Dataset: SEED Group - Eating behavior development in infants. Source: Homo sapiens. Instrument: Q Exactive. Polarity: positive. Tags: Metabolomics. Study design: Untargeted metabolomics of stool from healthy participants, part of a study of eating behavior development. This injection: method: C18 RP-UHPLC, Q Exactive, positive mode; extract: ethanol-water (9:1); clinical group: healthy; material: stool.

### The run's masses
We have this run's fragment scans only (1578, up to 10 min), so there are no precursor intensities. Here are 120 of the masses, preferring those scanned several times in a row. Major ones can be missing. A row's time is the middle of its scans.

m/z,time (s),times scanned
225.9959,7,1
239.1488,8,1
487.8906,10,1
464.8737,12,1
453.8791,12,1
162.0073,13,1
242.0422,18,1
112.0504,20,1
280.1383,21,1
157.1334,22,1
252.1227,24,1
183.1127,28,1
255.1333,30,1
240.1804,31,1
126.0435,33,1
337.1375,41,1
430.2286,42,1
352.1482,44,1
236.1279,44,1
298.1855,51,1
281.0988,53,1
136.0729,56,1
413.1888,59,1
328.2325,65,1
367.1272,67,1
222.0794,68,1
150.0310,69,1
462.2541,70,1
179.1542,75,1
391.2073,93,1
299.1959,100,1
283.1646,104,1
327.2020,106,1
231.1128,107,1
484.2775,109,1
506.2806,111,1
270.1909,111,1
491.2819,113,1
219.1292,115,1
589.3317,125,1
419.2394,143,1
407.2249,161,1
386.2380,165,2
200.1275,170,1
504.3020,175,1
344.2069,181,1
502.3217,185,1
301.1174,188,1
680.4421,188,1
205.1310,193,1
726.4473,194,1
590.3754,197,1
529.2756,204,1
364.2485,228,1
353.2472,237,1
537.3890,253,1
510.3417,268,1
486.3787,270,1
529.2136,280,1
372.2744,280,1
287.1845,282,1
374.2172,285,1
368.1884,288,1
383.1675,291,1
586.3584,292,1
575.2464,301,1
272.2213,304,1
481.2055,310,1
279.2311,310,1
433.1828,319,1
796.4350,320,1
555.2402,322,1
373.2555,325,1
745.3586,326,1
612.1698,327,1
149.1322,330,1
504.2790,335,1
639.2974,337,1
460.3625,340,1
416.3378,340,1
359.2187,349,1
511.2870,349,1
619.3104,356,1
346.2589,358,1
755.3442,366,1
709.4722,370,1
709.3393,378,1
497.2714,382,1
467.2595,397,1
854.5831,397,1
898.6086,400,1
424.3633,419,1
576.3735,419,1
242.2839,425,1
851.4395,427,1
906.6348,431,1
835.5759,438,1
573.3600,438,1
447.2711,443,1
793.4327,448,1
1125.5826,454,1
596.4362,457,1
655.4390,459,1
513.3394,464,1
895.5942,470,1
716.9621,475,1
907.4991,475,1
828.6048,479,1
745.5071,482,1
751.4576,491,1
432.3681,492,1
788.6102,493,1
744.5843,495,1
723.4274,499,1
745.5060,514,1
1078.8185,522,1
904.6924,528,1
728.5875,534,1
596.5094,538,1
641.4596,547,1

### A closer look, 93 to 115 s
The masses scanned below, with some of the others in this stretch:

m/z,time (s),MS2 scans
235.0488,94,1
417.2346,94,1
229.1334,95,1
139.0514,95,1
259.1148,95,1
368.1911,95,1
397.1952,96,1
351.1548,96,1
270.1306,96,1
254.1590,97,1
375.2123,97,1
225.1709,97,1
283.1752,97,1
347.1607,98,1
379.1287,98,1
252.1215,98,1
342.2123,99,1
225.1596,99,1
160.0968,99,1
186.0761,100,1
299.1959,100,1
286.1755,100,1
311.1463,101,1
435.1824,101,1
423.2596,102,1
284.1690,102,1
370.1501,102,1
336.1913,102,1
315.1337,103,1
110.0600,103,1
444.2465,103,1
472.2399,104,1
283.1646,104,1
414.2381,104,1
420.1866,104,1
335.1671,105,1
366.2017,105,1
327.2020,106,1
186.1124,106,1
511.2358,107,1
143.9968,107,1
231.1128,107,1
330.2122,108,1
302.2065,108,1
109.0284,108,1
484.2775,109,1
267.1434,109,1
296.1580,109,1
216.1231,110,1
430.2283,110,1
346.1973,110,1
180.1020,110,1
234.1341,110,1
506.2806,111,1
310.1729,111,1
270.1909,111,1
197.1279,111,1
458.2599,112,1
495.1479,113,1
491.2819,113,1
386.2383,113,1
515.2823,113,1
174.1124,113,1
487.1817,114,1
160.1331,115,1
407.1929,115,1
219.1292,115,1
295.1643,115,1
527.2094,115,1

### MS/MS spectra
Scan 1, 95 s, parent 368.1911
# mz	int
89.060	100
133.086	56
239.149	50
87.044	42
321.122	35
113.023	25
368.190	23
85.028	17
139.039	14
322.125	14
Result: Mass differences fit C5H7NO3 to 239.149. Fragments with one fitting formula: 139.039 C7H7O3+, 113.023 C5H5O3+, 89.060 C4H9O2+, 87.044 C4H7O2+, 85.028 C4H5O2+. Commonly read as 89.060 (polyethylene glycol unit), though other structures fit. Formula candidates: C15H30NO9+, score 0.85.

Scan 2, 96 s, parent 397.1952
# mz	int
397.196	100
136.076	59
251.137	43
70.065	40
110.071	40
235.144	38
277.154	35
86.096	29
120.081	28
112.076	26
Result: Mass differences fit C6H10O4 to 251.137, C6H10O5 to 235.144. Ion C17H30N2NaO7+, likely [M+Na]+ of C17H30N2O7; structure open. This ion alone may not settle the call. (p = 0.86)

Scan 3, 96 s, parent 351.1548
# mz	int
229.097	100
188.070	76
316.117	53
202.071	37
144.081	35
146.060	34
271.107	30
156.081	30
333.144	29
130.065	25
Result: Ion C17H23N2O6+, likely [M+H]+ of C17H22N2O6; structure open. (p = 0.99)

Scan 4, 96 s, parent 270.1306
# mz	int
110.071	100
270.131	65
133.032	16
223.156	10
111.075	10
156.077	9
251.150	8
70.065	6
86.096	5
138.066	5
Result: Ion formula C11H21NNaO5+; adduct and structure open. This ion alone may not settle the call.

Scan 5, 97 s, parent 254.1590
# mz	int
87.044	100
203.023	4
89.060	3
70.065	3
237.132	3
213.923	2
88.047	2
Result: Ion C10H24NO6+, likely [M+NH4]+ of C10H20O6; structure open. (p = 0.99).
Structure candidates for C10H20O6 [M+NH4]+, most likely first:
- 2-[2-[2-(2-hydroxyethoxy)ethoxy]ethoxy]ethyl acetate, CC(=O)OCCOCCOCCOCCO (in silico) 16%
- 1,4,7,10,13-pentaoxacyclopentadecan-2-ol, OC1COCCOCCOCCOCCO1 4%
- none of these 80%

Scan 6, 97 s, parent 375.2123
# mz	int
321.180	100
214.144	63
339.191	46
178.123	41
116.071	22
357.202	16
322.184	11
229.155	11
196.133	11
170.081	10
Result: Elutes with scan 2, and together they fit one molecule, C17H30N2O7, as [M+Na]+ there and [M+H]+ here. So this ion is probably C17H31N2O7+.

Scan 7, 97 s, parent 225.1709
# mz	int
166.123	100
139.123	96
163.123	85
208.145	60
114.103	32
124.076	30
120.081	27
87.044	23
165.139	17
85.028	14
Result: Ion C11H21N4O+, likely [M+H]+ of C11H20N4O; structure open. (p = 0.80)

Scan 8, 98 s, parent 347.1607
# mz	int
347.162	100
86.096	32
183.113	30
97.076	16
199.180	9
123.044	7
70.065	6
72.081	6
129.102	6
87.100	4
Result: Fragments with one fitting formula: 123.044 C7H7O2+, 97.076 C5H9N2+, 86.096 C5H12N+, 72.081 C4H10N+, 70.065 C4H8N+. Commonly read as 86.096 (leucine or isoleucine immonium), 70.065 (proline immonium), though other structures fit. Formula candidates: C18H23N2O5+, score 0.14.

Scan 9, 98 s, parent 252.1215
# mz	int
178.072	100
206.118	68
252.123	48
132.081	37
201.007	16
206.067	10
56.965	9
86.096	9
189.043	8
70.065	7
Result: Best ion formula, uncertain: C13H18NO4+. A better scan would help confirm this.

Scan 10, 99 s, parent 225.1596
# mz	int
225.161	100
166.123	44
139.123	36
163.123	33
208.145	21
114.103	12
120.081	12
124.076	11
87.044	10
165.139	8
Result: Ion formula C12H21N2O2+; adduct and structure open. (p = 0.93)

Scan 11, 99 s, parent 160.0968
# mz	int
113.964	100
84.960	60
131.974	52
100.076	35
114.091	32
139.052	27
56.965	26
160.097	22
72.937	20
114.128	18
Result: Mass differences fit CH2O2 to 114.091, C2H4O2 to 100.076. Fragments: 114.091 C6H12NO+, 100.076 C5H10NO+. Ion C7H14NO3+, likely [M+H]+ of C7H13NO3; structure open. Much of the strong signal is not assigned to this ion.

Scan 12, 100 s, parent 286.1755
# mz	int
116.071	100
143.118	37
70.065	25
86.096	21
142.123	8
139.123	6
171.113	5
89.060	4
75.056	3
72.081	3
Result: Ion formula C13H24N3O4+; adduct and structure open. (p = 1.00) Class: Carboxylic acids and derivatives.

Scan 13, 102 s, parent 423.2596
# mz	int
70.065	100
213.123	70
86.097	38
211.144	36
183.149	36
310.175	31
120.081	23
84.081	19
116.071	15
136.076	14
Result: Ion C21H35N4O5+, likely [M+H]+ of C21H34N4O5; structure open. (p = 0.97). Class: Polypeptides.
Structure candidates for C21H34N4O5 [M+H]+, most likely first:
- CC(C)CC(N)C(=O)N1CCCC1C(=O)N1CCCC1C(=O)N1CCCC1C(=O)O (in silico) 12%
- CCC(C)C(N)C(=O)N1CCCC1C(=O)N1CCCC1C(=O)N1CCCC1C(=O)O (in silico) 9%
- none of these 79%

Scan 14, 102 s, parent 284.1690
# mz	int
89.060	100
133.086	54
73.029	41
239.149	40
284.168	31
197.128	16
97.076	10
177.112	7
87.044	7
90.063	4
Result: Ion C11H26NO7+, likely [M+NH4]+ of C11H22O7; structure open. (p = 0.92). Class: Carboxylic acids and derivatives.
Structure candidates for C11H22O7 [M+NH4]+, most likely first:
- O=COCCOCCOCCOCCOCCO (in silico) 21%
- none of these 79%

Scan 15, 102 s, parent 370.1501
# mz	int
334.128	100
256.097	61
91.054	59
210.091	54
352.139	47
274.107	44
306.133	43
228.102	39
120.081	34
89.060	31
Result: Mass differences fit H2O to 352.139, 2 H2O to 334.128. Fragments with one fitting formula: 120.081 C8H10N+, 91.054 C7H7+, 89.060 C4H9O2+. Commonly read as 120.081 (phenylalanine immonium), 91.054 (benzyl or tropylium), 89.060 (polyethylene glycol unit), though other structures fit. Formula candidates: C17H24NO8+, score 0.70. The first would be C17H23NO8 as [M+H]+.

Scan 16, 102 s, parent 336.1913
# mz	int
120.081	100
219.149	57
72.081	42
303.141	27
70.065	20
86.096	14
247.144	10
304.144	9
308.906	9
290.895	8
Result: Ion C17H26N3O4+, likely [M+H]+ of C17H25N3O4; structure open. (p = 0.96).
Structure candidates for C17H25N3O4 [M+H]+, most likely first:
- Phe-Val-Ala, CC(NC(=O)C(NC(=O)C(N)Cc1ccccc1)C(C)C)C(=O)O 45%
- Phe-Ala-Val, CC(NC(=O)C(N)Cc1ccccc1)C(=O)NC(C(=O)O)C(C)C 8%
- none of these 47%

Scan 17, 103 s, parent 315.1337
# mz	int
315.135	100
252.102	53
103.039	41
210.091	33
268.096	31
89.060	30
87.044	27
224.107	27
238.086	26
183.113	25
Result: Best ion formula, uncertain: C17H19N2O4+. (p = 0.63)

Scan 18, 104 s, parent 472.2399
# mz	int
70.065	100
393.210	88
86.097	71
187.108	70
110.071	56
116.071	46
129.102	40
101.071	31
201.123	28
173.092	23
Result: Ion C20H34N5O8+, likely [M+H]+ of C20H33N5O8; structure open. A better scan would help confirm this. (p = 0.92)

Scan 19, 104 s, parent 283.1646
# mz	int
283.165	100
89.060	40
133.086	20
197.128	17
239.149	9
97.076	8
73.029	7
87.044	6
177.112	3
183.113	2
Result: Best ion formula, uncertain: C14H23N2O4+. This ion alone may not settle the call. (p = 0.62)

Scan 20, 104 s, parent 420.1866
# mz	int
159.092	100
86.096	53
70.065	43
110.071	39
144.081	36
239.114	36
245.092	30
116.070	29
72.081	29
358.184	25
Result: Fragments: 159.092 C10H11N2+, 86.096 C5H12N+. Best ion formula, uncertain: C19H26N5O6+. (p = 0.60)

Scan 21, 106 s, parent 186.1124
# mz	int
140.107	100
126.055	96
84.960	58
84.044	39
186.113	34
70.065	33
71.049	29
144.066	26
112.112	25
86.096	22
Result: Mass differences fit C3H6 to 144.066, CH2O2 to 140.107, C2H2O3 to 112.112. Ion C9H16NO3+, likely [M+H]+ of C9H15NO3; structure open. (p = 0.90)

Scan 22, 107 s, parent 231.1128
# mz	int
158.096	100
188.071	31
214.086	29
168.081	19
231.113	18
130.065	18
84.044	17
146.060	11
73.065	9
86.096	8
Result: Tentative: Tetrahydroharman-3-carboxylic acid (C13H14N2O2, [M+H]+), CC1NC(C(=O)O)Cc2c1[nH]c1ccccc21, or a close isomer. Compound class: Alkaloids and derivatives / Harmala alkaloids.

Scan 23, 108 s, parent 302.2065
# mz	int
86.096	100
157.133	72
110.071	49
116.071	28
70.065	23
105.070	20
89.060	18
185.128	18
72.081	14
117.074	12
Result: Assigned product ions: 157.133 C8H17N2O+, 116.071 C5H10NO2+, 110.071 C5H8N3+, 105.070 C8H9+, 86.096 C5H12N+, 70.065 C4H8N+. Ion C14H28N3O4+, likely [M+H]+ of C14H27N3O4; structure open. (p = 0.94).
Structure candidates for C14H27N3O4 [M+H]+, most likely first:
- Ala-Ile-Val, CCC(C)C(NC(=O)C(C)N)C(=O)NC(C(=O)O)C(C)C 10%
- Ala-Leu-Val, CC(C)CC(NC(=O)C(C)N)C(=O)NC(C(=O)O)C(C)C 5%
- none of these 85%

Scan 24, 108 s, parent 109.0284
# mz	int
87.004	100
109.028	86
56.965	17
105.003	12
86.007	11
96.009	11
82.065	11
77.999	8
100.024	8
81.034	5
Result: Best ion formula, uncertain: C6H5O2+. May be an in-source fragment. Much of the strong signal is not assigned to this ion.

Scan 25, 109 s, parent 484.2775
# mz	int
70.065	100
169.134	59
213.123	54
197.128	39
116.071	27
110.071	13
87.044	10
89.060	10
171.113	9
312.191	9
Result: Assigned ions: 213.123 C10H17N2O3+, 197.128 C10H17N2O2+, 169.134 C9H17N2O+, 70.065 C4H8N+. Ion C22H38N5O7+, likely [M+H]+ of C22H37N5O7; structure open. (p = 0.99) Class: Polypeptides.

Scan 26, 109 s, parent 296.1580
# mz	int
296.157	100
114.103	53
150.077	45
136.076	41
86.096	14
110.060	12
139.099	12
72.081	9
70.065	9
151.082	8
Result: Fragments with one fitting formula: 150.077 C6H8N5+, 114.103 C5H12N3+, 110.060 C6H8NO+, 86.096 C5H12N+, 72.081 C4H10N+. Commonly read as 86.096 (leucine or isoleucine immonium), though other structures fit.

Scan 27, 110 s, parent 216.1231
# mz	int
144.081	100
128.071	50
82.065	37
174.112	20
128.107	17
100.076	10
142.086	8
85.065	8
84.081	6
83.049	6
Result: Assigned product ions: 174.112 C8H16NO3+, 144.081 C10H10N+, 128.107 C7H14NO+, 128.071 C6H10NO2+, 100.076 C5H10NO+, 82.065 C5H8N+. Ion formula C10H18NO4+; adduct and structure open. (p = 1.00) Class: Carboxylic acids and derivatives.

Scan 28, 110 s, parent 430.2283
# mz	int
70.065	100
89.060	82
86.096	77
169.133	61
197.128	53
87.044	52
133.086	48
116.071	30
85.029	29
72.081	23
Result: Best ion formula, uncertain: C18H32N5O7+. A better scan would help confirm this. (p = 0.79)

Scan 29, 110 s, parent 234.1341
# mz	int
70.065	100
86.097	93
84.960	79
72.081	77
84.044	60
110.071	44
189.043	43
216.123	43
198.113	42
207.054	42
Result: Mass differences fit H2O to 216.123, 2 H2O to 198.113, C6H10O5 to 72.081. Best ion formula, uncertain: C10H20NO5+. A better scan would help confirm this. (p = 0.77)

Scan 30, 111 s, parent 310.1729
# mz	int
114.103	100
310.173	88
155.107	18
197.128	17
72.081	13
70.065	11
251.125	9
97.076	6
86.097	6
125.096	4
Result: Fragments with one fitting formula: 155.107 C9H15O2+, 114.103 C5H12N3+, 97.076 C5H9N2+, 72.081 C4H10N+, 70.065 C4H8N+.

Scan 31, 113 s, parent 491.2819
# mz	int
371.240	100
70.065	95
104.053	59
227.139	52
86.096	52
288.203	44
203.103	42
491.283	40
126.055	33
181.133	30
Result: Mass differences fit C8H13NO5 to 288.203. Fragments with one fitting formula: 126.055 C6H8NO2+, 86.096 C5H12N+, 70.065 C4H8N+. Commonly read as 86.096 (leucine or isoleucine immonium), 70.065 (proline immonium), though other structures fit.

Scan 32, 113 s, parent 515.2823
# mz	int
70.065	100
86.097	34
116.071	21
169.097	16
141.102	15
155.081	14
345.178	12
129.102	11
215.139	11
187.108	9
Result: Fragments with one fitting formula: 169.097 C8H13N2O2+, 141.102 C7H13N2O+, 116.071 C5H10NO2+, 86.097 C5H12N+, 70.065 C4H8N+. Commonly read as 86.097 (leucine or isoleucine immonium), 70.065 (proline immonium), though other structures fit. Formula candidates: C22H39N6O8+, score 0.10.

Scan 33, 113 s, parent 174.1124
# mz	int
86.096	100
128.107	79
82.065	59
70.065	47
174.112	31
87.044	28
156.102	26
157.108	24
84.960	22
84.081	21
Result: Ion formula C8H16NO3+; adduct and structure open. (p = 1.00)

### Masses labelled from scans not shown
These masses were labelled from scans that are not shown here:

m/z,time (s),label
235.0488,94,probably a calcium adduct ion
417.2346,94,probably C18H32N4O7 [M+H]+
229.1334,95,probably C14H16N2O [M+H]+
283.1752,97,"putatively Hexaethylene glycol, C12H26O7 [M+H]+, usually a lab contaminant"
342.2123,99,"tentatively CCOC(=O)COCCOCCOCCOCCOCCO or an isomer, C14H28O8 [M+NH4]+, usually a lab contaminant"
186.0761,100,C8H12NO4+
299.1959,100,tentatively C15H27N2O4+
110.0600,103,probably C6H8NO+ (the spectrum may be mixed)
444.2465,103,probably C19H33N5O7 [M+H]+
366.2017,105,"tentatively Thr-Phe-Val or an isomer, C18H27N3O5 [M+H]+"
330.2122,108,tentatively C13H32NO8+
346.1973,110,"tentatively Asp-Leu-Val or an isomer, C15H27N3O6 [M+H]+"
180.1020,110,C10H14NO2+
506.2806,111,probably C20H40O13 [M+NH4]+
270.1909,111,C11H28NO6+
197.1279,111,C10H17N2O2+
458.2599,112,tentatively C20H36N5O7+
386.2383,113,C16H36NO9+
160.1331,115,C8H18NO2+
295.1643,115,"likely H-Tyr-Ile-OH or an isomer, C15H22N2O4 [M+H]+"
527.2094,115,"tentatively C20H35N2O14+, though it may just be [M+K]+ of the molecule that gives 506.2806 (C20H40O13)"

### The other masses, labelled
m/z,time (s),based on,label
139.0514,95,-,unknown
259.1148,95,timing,probably [M+Na]+ of the molecule that gives 254.1590 (C10H20O6)
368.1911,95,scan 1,unknown
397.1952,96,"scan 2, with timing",probably [M+Na]+ of the molecule that gives 375.2123 (C17H30N2O7)
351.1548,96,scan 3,probably C17H22N2O6 [M+H]+
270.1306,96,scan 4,probably C11H21NNaO5+
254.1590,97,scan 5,probably C10H20O6 [M+NH4]+
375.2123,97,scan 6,probably C17H30N2O7 [M+H]+
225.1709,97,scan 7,probably C11H20N4O [M+H]+
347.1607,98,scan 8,unknown
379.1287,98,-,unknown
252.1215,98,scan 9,tentatively C13H18NO4+
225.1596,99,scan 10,C12H21N2O2+
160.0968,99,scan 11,probably C7H13NO3 [M+H]+ (the spectrum may be mixed)
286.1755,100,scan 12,C13H24N3O4+
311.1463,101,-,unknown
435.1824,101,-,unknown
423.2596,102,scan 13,probably C21H34N4O5 [M+H]+
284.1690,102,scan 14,probably C11H22O7 [M+NH4]+
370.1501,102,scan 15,unknown
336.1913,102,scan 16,probably C17H25N3O4 [M+H]+
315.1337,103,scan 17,tentatively C17H19N2O4+
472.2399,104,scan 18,probably C20H33N5O8 [M+H]+
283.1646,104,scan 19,tentatively C14H23N2O4+
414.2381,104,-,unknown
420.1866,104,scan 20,tentatively C19H26N5O6+
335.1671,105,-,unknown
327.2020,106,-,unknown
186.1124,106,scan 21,probably C9H15NO3 [M+H]+
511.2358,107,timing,probably [M+Na]+ of the molecule that gives 506.2806 (C20H40O13)
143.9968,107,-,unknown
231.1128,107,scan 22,"tentatively Tetrahydroharman-3-carboxylic acid or an isomer, C13H14N2O2 [M+H]+"
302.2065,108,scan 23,probably C14H27N3O4 [M+H]+
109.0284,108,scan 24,tentatively C6H5O2+ (the spectrum may be mixed)
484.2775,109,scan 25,probably C22H37N5O7 [M+H]+
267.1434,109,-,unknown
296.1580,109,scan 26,unknown
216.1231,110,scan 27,C10H18NO4+
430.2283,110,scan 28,tentatively C18H32N5O7+
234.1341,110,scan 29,tentatively C10H20NO5+
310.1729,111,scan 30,unknown
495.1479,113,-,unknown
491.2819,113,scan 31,unknown
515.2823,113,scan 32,unknown
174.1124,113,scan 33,C8H16NO3+
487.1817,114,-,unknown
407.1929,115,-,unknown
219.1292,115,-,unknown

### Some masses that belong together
- At 97 s, 2 masses probably come from one molecule, C10H20O6: 254.1590 [M+NH4]+ and 259.1148 [M+Na]+.
- At 97 s, 2 masses probably come from one molecule, C17H30N2O7: 375.2123 [M+H]+ and 397.1952 [M+Na]+.
- At 111 s, 2 masses probably come from one molecule, C20H40O13: 506.2806 [M+NH4]+ and 511.2358 [M+Na]+.